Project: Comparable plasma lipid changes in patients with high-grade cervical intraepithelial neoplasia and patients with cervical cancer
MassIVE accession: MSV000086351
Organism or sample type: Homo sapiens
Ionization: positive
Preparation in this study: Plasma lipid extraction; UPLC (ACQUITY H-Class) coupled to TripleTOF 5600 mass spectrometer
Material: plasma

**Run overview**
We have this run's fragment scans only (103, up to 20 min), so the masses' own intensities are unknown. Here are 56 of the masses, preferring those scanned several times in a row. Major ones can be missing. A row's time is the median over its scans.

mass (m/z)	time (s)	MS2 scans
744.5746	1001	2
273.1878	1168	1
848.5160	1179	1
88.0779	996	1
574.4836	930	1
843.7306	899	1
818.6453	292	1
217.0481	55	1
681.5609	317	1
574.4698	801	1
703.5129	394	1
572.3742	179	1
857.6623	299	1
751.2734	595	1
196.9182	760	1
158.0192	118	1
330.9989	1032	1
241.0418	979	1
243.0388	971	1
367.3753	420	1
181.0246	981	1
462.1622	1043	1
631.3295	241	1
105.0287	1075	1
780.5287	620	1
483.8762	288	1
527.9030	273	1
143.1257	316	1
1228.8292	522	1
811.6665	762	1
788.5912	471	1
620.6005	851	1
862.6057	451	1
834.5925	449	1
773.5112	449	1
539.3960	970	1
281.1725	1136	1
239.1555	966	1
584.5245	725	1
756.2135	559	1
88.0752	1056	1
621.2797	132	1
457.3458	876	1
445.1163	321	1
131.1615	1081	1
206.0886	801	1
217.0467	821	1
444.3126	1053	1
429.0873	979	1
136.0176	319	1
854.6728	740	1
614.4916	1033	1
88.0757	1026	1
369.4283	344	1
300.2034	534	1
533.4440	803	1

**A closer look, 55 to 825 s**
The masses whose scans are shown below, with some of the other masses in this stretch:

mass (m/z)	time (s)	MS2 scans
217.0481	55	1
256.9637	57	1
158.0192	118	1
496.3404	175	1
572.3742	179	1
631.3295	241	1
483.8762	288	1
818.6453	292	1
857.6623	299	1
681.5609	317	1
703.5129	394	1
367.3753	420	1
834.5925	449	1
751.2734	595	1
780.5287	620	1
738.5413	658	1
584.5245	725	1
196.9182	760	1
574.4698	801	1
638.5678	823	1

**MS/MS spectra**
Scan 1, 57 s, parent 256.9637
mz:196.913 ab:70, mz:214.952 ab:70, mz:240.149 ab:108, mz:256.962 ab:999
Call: Likely inorganic or metal-containing ion.

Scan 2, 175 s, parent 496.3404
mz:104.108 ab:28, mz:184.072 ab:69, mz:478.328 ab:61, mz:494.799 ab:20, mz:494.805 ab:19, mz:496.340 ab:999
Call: Tentative composition C24H51NO7P+.

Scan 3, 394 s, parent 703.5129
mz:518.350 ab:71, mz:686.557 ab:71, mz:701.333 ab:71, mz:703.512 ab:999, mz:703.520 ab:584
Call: Tentative composition C38H73NO8P+. The selected precursor is its M+1 isotope peak.

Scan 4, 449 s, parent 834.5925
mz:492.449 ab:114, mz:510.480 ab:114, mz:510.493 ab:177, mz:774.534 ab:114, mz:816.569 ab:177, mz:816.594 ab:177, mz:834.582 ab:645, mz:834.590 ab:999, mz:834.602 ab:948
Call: C44H84NO13+; most likely C44H83NO13 as [M+H]+. No structure assigned.

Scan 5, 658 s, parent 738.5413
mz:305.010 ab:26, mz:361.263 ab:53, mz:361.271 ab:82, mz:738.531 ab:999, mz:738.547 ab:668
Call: Tentative composition C42H77NO7P+.
Peak formulas, by exact mass: m/z 738.547 C42H77NO7P+ (precursor); m/z 361.271 C23H37O3+

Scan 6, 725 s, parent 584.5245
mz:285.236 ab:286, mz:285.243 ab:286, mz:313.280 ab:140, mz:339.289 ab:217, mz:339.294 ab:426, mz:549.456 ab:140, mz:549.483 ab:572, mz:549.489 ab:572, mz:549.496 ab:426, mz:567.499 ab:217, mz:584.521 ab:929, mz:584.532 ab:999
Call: Tentative composition C35H70NO5+. This scan alone may not settle the call.

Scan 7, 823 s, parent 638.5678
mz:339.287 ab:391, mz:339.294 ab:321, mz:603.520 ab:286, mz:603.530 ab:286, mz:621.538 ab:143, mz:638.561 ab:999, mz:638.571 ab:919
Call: The ion is C39H76NO5+. Likely class: Glycerolipids.
Peak formulas, by exact mass: m/z 638.571 C39H76NO5+ (precursor); m/z 603.530 C39H71O4+; m/z 339.287 C21H39O3+

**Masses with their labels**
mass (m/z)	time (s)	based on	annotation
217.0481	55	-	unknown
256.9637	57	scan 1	probably an inorganic or metal-containing ion
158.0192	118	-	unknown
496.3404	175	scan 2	tentatively C24H51NO7P+
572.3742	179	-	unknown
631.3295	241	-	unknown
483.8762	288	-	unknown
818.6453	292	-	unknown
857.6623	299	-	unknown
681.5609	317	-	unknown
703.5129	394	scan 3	perhaps an isotope peak of C38H73NO8P+
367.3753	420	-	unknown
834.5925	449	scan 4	probably C44H83NO13 [M+H]+
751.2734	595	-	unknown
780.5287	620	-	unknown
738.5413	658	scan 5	tentatively C42H77NO7P+
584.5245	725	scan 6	tentatively C35H70NO5+
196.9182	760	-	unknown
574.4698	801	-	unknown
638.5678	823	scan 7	C39H76NO5+